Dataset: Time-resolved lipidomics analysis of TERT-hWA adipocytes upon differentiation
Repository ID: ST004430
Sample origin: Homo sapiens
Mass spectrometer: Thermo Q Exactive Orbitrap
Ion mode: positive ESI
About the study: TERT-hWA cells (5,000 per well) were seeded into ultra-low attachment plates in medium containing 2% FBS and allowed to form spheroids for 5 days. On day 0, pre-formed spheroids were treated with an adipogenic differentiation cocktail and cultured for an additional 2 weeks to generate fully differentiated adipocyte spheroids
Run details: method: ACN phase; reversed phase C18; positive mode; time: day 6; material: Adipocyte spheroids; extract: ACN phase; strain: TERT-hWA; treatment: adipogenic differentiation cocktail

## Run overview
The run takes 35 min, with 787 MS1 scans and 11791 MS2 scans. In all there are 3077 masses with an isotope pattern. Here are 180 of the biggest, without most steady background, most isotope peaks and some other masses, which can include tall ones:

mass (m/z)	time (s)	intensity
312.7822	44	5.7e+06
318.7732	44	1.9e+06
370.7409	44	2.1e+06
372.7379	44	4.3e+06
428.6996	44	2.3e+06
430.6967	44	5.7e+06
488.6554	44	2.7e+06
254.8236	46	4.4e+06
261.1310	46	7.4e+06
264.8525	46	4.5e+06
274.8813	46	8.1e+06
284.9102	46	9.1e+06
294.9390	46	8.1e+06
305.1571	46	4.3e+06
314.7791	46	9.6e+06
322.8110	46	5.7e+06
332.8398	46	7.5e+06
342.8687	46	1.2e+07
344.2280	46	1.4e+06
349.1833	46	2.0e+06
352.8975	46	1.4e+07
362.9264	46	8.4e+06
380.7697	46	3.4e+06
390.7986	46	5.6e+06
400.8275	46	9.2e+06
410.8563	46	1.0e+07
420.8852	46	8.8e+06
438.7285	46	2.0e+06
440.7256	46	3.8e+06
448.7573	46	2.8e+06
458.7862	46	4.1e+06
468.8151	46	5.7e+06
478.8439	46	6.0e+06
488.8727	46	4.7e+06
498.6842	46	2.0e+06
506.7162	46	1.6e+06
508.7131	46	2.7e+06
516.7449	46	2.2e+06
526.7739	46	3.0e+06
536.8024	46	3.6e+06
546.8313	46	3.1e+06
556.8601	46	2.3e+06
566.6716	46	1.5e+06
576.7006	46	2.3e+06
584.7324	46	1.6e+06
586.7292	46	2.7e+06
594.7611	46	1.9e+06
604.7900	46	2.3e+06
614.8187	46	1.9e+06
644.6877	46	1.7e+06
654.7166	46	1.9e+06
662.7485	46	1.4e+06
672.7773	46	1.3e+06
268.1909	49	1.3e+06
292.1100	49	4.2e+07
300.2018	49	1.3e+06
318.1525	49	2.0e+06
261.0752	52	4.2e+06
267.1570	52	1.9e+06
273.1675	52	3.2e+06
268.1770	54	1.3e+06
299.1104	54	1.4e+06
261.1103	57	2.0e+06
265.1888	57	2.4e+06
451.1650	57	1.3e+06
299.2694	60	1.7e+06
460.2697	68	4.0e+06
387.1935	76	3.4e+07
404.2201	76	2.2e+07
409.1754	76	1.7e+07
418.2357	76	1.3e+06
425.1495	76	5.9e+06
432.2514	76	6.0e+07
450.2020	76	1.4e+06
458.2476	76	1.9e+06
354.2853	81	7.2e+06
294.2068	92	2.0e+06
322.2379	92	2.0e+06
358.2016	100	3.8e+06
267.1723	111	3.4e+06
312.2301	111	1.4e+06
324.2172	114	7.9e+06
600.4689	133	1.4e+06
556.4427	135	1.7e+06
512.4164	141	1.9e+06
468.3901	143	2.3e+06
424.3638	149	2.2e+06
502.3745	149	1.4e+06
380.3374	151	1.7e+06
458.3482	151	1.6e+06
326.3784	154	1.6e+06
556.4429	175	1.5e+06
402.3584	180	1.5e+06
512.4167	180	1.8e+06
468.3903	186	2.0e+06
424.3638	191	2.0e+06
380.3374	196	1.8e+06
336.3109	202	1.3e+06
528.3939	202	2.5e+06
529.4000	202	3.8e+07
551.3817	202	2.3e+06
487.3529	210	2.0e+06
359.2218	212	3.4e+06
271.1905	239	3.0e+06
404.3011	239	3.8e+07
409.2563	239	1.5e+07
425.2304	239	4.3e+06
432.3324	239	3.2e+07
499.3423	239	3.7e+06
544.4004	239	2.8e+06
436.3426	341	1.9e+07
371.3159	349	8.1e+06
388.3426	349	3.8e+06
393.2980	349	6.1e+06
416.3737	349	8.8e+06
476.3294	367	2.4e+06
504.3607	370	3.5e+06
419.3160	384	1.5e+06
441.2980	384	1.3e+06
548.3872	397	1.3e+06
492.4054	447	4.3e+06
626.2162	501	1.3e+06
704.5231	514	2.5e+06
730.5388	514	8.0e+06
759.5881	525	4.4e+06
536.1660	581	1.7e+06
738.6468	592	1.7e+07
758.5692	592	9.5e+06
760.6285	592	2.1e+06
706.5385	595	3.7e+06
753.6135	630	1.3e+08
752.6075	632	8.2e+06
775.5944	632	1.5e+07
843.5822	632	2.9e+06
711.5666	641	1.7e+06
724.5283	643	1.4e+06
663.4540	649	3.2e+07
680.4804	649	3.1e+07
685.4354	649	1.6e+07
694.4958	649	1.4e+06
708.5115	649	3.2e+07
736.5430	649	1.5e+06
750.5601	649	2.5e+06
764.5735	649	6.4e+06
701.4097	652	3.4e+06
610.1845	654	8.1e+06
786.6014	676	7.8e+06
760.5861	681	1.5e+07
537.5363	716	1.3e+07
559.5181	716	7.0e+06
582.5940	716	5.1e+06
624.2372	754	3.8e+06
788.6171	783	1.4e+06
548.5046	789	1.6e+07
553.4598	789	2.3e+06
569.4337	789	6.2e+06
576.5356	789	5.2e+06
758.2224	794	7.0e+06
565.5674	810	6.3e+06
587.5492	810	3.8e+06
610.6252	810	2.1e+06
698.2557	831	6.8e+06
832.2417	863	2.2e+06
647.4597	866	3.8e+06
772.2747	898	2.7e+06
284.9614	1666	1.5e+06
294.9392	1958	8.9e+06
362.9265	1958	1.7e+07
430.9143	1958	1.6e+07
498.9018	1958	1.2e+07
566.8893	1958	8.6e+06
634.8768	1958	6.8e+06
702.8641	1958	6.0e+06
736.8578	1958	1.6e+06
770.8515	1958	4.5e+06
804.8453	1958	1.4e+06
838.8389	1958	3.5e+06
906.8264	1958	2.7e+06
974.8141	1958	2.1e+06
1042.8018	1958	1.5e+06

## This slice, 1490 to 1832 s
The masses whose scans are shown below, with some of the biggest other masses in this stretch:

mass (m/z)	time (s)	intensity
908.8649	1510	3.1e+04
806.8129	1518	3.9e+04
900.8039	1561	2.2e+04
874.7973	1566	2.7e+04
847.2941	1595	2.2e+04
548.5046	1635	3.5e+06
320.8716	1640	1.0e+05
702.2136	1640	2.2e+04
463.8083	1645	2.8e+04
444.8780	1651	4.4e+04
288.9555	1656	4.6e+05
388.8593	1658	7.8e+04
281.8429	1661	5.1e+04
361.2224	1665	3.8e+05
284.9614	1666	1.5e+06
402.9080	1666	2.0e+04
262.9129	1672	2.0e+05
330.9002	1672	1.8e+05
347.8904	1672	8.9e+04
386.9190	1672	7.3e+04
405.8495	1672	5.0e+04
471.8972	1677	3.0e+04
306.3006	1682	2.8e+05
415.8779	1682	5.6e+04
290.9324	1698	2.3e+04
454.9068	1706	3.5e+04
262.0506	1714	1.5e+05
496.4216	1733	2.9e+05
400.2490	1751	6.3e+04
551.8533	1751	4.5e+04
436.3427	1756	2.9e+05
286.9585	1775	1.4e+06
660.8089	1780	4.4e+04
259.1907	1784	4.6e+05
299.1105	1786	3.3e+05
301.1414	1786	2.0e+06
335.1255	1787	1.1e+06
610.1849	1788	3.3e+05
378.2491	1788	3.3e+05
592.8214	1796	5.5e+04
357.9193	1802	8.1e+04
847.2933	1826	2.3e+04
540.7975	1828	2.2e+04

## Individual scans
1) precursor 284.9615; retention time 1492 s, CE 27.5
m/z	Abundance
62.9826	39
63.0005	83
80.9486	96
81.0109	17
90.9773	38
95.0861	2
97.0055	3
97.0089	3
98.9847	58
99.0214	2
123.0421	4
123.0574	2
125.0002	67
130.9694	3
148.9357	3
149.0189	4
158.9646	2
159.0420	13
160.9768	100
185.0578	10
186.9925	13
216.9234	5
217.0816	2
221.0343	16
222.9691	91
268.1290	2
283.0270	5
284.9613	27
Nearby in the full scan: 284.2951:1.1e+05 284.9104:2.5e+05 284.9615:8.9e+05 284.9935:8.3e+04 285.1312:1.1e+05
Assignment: [M+H]+ of C6H12Cl3O4P: Tris(2-chloroethyl) phosphate, O=P(OCCCl)(OCCCl)OCCCl. Class: Organic phosphoric acids and derivatives.
Possible structures for C6H12Cl3O4P [M+H]+ (probability):
Tris(2-chloroethyl) phosphate, O=P(OCCCl)(OCCCl)OCCCl, p=99%
none of these, p=1%

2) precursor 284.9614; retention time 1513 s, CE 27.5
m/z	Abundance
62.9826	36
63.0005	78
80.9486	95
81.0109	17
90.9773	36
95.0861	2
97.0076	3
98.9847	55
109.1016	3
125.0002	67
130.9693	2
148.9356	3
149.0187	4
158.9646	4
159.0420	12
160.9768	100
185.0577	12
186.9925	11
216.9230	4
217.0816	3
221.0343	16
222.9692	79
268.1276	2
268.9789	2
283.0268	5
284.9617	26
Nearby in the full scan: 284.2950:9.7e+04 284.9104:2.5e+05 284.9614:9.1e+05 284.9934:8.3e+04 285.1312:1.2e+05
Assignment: [M+H]+ of C6H12Cl3O4P: Tris(2-chloroethyl) phosphate, O=P(OCCCl)(OCCCl)OCCCl. Class: Organic phosphoric acids and derivatives.
Possible structures for C6H12Cl3O4P [M+H]+ (probability):
Tris(2-chloroethyl) phosphate, O=P(OCCCl)(OCCCl)OCCCl, p=99%
none of these, p=1%

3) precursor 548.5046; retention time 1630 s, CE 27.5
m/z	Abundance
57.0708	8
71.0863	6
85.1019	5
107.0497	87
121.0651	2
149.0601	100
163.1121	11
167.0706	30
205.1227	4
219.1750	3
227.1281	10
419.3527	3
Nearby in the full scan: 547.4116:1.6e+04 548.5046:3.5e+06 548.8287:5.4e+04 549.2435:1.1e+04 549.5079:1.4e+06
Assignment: The ion is C35H66NO3+. Class: Fatty Acyls.
Peak formulas, by exact mass:
57.0708 = C4H9+
71.0863 = C5H11+
85.1019 = C6H13+
107.0497 = C7H7O+
149.0601 = C9H9O2+
163.1121 = C11H15O+
167.0706 = C9H11O3+
205.1227 = C13H17O2+

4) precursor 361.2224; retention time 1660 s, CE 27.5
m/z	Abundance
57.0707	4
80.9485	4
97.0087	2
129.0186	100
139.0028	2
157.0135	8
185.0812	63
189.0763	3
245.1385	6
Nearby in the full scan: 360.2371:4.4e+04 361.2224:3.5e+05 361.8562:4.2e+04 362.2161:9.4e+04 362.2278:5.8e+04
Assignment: C18H32O7, seen as [M+H]+. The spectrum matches Tributyl citrate, CCCCOC(=O)CC(O)(CC(=O)OCCCC)C(=O)OCCCC (MSI level 2). (Organic acids and derivatives / Carboxylic acids and derivatives).
Peak formulas, by exact mass:
57.0707 = C4H9+ (piece *CCCC)
129.0186 = C5H5O4+
157.0135 = C6H5O5+
185.0812 = C9H13O4+

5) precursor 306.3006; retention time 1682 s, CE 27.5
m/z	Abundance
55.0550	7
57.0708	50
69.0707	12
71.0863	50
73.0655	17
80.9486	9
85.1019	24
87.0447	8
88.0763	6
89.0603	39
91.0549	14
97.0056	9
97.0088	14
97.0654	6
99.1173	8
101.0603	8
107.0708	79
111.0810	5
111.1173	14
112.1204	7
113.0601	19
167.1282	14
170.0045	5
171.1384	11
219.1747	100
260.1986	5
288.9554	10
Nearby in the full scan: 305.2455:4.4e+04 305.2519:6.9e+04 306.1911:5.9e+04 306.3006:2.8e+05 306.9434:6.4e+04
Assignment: Ion formula probably C17H40NO3+.
Possible structures for C17H36O3 [M+NH4]+ (probability):
7-(6-hydroxy-5,5-dimethylhexoxy)-2,2-dimethylheptan-1-ol, CC(C)(CO)CCCCCOCCCCC(C)(C)CO, p=8%
2-(2-tridecoxyethoxy)ethanol, CCCCCCCCCCCCCOCCOCCO, p=5%
none of these, p=87%
Peak formulas, by exact mass:
55.0550 = C4H7+
57.0708 = C4H9+
69.0707 = C5H9+
71.0863 = C5H11+
73.0655 = C4H9O+
85.1019 = C6H13+
87.0447 = C4H7O2+
97.0654 = C6H9O+
99.1173 = C7H15+
101.0603 = C5H9O2+
107.0708 = C4H11O3+
111.0810 = C7H11O+
111.1173 = C8H15+

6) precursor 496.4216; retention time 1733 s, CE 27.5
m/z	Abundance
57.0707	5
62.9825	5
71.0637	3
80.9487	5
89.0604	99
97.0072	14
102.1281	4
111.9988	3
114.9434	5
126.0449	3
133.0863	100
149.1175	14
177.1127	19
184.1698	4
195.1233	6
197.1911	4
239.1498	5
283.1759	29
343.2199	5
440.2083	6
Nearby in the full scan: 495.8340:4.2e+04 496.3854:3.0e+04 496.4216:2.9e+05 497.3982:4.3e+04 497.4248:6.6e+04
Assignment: Ion C26H58NO7+, likely [M+NH4]+ of C26H54O7; structure open.
Peak formulas, by exact mass:
57.0707 = C4H9+
149.1175 = C7H17O3+
184.1698 = C11H22NO+
195.1233 = C8H19O5+
197.1911 = C13H25O+
239.1498 = C10H23O6+
283.1759 = C12H27O7+

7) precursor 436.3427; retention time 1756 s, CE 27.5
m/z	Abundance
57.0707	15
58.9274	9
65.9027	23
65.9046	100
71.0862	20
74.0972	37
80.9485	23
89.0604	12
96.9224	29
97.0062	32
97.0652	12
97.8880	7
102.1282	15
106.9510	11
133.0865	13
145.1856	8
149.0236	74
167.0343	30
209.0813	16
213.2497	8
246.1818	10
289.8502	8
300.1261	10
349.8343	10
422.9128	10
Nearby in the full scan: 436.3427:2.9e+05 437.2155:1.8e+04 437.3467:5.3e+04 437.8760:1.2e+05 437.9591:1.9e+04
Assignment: Ion formula probably C26H46NO4+.
Peak formulas, by exact mass:
57.0707 = C4H9+
71.0862 = C5H11+
97.0652 = C6H9O+
149.0236 = C8H5O3+
167.0343 = C8H7O4+
209.0813 = C11H13O4+

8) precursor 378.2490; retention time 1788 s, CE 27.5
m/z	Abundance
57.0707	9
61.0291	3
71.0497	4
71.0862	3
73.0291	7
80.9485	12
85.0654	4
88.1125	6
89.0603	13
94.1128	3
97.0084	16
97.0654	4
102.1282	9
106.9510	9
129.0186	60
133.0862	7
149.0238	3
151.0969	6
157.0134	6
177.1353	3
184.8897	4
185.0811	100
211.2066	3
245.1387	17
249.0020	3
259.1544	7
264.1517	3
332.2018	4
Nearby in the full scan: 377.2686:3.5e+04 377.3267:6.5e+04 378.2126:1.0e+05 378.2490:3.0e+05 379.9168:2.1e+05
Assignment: Likely Tributyl citrate, CCCCOC(=O)CC(O)(CC(=O)OCCCC)C(=O)OCCCC (C18H32O7, [M+NH4]+). Class: Carboxylic acids and derivatives.
Possible structures for C18H32O7 [M+NH4]+ (probability):
Tributyl citrate, CCCCOC(=O)CC(O)(CC(=O)OCCCC)C(=O)OCCCC, p=78%
tris(2-methylpropyl) 2-hydroxypropane-1,2,3-tricarboxylate, CC(C)COC(=O)CC(O)(CC(=O)OCC(C)C)C(=O)OCC(C)C, p=5%
none of these, p=17%
Peak formulas, by exact mass:
57.0707 = C4H9+ (piece *CCCC)
71.0497 = C4H7O+
73.0291 = C3H5O2+
89.0603 = C4H9O2+
97.0654 = C6H9O+
129.0186 = C5H5O4+
133.0862 = C6H13O3+
151.0969 = C6H15O4+
157.0134 = C6H5O5+
185.0811 = C9H13O4+
245.1387 = C12H21O5+ (piece *C(O)(CC(=O)OCCCC)C(=O)OCCCC)
259.1544 = C13H23O5+

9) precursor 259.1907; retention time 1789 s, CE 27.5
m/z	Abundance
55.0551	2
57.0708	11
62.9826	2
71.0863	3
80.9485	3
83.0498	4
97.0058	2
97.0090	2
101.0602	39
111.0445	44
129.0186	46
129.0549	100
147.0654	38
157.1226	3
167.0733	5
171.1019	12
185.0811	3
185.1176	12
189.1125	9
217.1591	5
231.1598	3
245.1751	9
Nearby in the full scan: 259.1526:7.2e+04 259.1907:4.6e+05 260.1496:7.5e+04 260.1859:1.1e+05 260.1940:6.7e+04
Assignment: Ion C14H27O4+, likely [M+H]+ of C14H26O4; structure open. Class: Fatty Acyls.
Peak formulas, by exact mass:
57.0708 = C4H9+
83.0498 = C5H7O+
101.0602 = C5H9O2+
111.0445 = C6H7O2+
129.0549 = C6H9O3+
147.0654 = C6H11O4+
171.1019 = C9H15O3+
185.1176 = C10H17O3+
189.1125 = C9H17O4+
245.1751 = C13H25O4+

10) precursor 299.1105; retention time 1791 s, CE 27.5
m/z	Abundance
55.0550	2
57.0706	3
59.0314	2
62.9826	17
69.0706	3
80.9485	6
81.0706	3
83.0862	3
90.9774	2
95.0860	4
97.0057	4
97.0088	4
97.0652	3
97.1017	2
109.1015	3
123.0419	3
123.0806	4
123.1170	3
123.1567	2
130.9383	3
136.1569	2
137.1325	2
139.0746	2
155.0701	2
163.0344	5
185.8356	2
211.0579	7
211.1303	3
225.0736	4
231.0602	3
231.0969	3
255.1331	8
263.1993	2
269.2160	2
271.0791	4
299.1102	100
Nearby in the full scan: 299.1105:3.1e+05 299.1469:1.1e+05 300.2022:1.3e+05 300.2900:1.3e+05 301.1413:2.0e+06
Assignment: The ion is C12H20NaO7+. Class: Carboxylic acids and derivatives.
Peak formulas, by exact mass:
55.0550 = C4H7+
57.0706 = C4H9+
69.0706 = C5H9+
81.0706 = C6H9+
83.0862 = C6H11+
95.0860 = C7H11+
97.0652 = C6H9O+
97.1017 = C7H13+
109.1015 = C8H13+
123.0419 = C5H8NaO2+
123.0806 = C8H11O+
123.1170 = C9H15+
137.1325 = C10H17+
155.0701 = C8H11O3+
211.0579 = C8H12NaO5+
211.1303 = C10H20NaO3+
225.0736 = C9H14NaO5+
271.0791 = C10H16NaO7+
299.1102 = precursor

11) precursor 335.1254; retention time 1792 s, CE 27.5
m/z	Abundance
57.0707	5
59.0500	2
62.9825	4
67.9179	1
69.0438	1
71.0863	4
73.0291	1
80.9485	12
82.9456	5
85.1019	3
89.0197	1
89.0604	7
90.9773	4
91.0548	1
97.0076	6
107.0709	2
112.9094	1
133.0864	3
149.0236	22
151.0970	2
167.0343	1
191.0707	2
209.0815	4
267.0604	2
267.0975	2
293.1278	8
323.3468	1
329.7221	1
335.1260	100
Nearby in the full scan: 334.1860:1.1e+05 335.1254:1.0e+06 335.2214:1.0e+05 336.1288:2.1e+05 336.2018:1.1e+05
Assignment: Likely Benzyl butyl phthalate, CCCCOC(=O)c1ccccc1C(=O)OCc1ccccc1 or a close isomer (C19H20O4, [M+Na]+). Class: Benzene and substituted derivatives. This ion alone may not settle the call.
Peak formulas, by exact mass:
57.0707 = C4H9+
59.0500 = C3H7O+
71.0863 = C5H11+
73.0291 = C3H5O2+
85.1019 = C6H13+
91.0548 = C7H7+
107.0709 = C4H11O3+
149.0236 = C8H5O3+
167.0343 = C8H7O4+
191.0707 = C11H11O3+
209.0815 = C11H13O4+
335.1260 = precursor

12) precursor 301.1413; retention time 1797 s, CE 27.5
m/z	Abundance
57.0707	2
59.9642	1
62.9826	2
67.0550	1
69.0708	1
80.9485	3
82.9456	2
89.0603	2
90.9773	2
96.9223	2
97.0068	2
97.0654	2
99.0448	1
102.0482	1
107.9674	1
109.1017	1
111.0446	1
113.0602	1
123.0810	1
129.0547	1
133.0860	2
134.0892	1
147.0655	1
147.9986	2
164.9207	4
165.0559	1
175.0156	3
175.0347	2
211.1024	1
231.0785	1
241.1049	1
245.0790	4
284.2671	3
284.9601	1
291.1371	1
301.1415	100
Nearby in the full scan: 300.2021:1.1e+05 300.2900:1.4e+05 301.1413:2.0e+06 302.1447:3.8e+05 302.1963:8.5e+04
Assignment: Ion formula probably C16H22NaO4+.

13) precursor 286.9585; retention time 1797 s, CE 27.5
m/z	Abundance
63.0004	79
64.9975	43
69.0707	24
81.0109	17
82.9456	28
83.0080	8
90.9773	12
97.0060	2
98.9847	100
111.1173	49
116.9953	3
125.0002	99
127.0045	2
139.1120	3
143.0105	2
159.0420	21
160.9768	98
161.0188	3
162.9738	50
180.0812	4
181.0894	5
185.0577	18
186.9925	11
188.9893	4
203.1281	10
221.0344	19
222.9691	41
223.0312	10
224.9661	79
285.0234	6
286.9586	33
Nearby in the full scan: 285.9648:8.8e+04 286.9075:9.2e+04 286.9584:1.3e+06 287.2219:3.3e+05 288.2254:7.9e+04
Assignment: The ion is C6H13Cl3O4P+. The selected precursor is its M+2 isotope peak.

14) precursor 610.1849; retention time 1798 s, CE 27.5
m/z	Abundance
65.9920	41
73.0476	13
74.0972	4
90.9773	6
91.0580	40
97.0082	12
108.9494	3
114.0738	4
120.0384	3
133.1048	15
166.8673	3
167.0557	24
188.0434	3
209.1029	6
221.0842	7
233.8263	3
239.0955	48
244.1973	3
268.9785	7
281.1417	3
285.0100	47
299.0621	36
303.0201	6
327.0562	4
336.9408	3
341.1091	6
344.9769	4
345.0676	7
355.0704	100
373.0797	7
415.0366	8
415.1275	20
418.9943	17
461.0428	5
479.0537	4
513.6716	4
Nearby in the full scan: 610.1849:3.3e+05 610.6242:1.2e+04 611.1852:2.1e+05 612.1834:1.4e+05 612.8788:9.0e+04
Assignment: Likely siloxane background ion.

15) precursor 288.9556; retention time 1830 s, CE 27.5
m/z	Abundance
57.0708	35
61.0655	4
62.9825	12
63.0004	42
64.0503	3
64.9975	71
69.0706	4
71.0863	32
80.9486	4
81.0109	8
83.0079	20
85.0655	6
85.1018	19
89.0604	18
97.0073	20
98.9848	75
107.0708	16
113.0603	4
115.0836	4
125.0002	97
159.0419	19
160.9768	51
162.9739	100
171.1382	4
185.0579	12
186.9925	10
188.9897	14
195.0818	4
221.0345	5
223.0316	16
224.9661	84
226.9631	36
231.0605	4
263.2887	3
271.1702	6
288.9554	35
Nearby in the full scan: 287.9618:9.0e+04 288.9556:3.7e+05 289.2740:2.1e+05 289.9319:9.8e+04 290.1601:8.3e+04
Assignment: Small ions: 85.1018 C6H13+, 85.0655 C5H9O+. Formula: undetermined. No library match. The spectrum may be mixed.

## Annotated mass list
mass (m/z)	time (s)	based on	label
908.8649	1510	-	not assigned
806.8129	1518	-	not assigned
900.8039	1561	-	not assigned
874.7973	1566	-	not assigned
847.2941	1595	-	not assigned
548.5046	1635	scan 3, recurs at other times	C35H66NO3+ (perhaps background, or a peak's tail)
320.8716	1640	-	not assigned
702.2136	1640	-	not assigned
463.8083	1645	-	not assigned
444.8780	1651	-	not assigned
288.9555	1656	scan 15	not assigned
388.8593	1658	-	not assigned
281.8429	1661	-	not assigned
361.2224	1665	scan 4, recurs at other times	putatively Tributyl citrate, C18H32O7 [M+H]+, usually a lab contaminant (perhaps background, or a peak's tail)
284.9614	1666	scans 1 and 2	Tris(2-chloroethyl) phosphate, C6H12Cl3O4P [M+H]+, usually a lab contaminant
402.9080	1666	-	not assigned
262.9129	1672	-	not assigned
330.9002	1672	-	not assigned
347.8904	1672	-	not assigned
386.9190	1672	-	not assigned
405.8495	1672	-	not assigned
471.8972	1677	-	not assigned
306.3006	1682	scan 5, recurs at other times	tentatively C17H40NO3+ (perhaps background, or a peak's tail)
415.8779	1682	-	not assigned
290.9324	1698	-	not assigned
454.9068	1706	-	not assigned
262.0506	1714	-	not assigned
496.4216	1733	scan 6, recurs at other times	probably C26H54O7 [M+NH4]+ (perhaps background, or a peak's tail)
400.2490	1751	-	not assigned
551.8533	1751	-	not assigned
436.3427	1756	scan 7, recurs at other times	tentatively C26H46NO4+ (perhaps background, or a peak's tail)
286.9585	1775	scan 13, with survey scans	probably an isotope peak of 284.9614
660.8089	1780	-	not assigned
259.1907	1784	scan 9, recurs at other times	probably C14H26O4 [M+H]+ (perhaps background, or a peak's tail)
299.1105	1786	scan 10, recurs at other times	C12H20NaO7+ (perhaps background, or a peak's tail)
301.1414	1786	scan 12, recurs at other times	tentatively C16H22NaO4+ (perhaps background, or a peak's tail)
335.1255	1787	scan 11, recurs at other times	likely Benzyl butyl phthalate or an isomer, C19H20O4 [M+Na]+, usually a lab contaminant (perhaps background, or a peak's tail)
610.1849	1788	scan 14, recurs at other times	probably a siloxane background ion (perhaps background, or a peak's tail)
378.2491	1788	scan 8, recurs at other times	likely Tributyl citrate, C18H32O7 [M+NH4]+, usually a lab contaminant (perhaps background, or a peak's tail)
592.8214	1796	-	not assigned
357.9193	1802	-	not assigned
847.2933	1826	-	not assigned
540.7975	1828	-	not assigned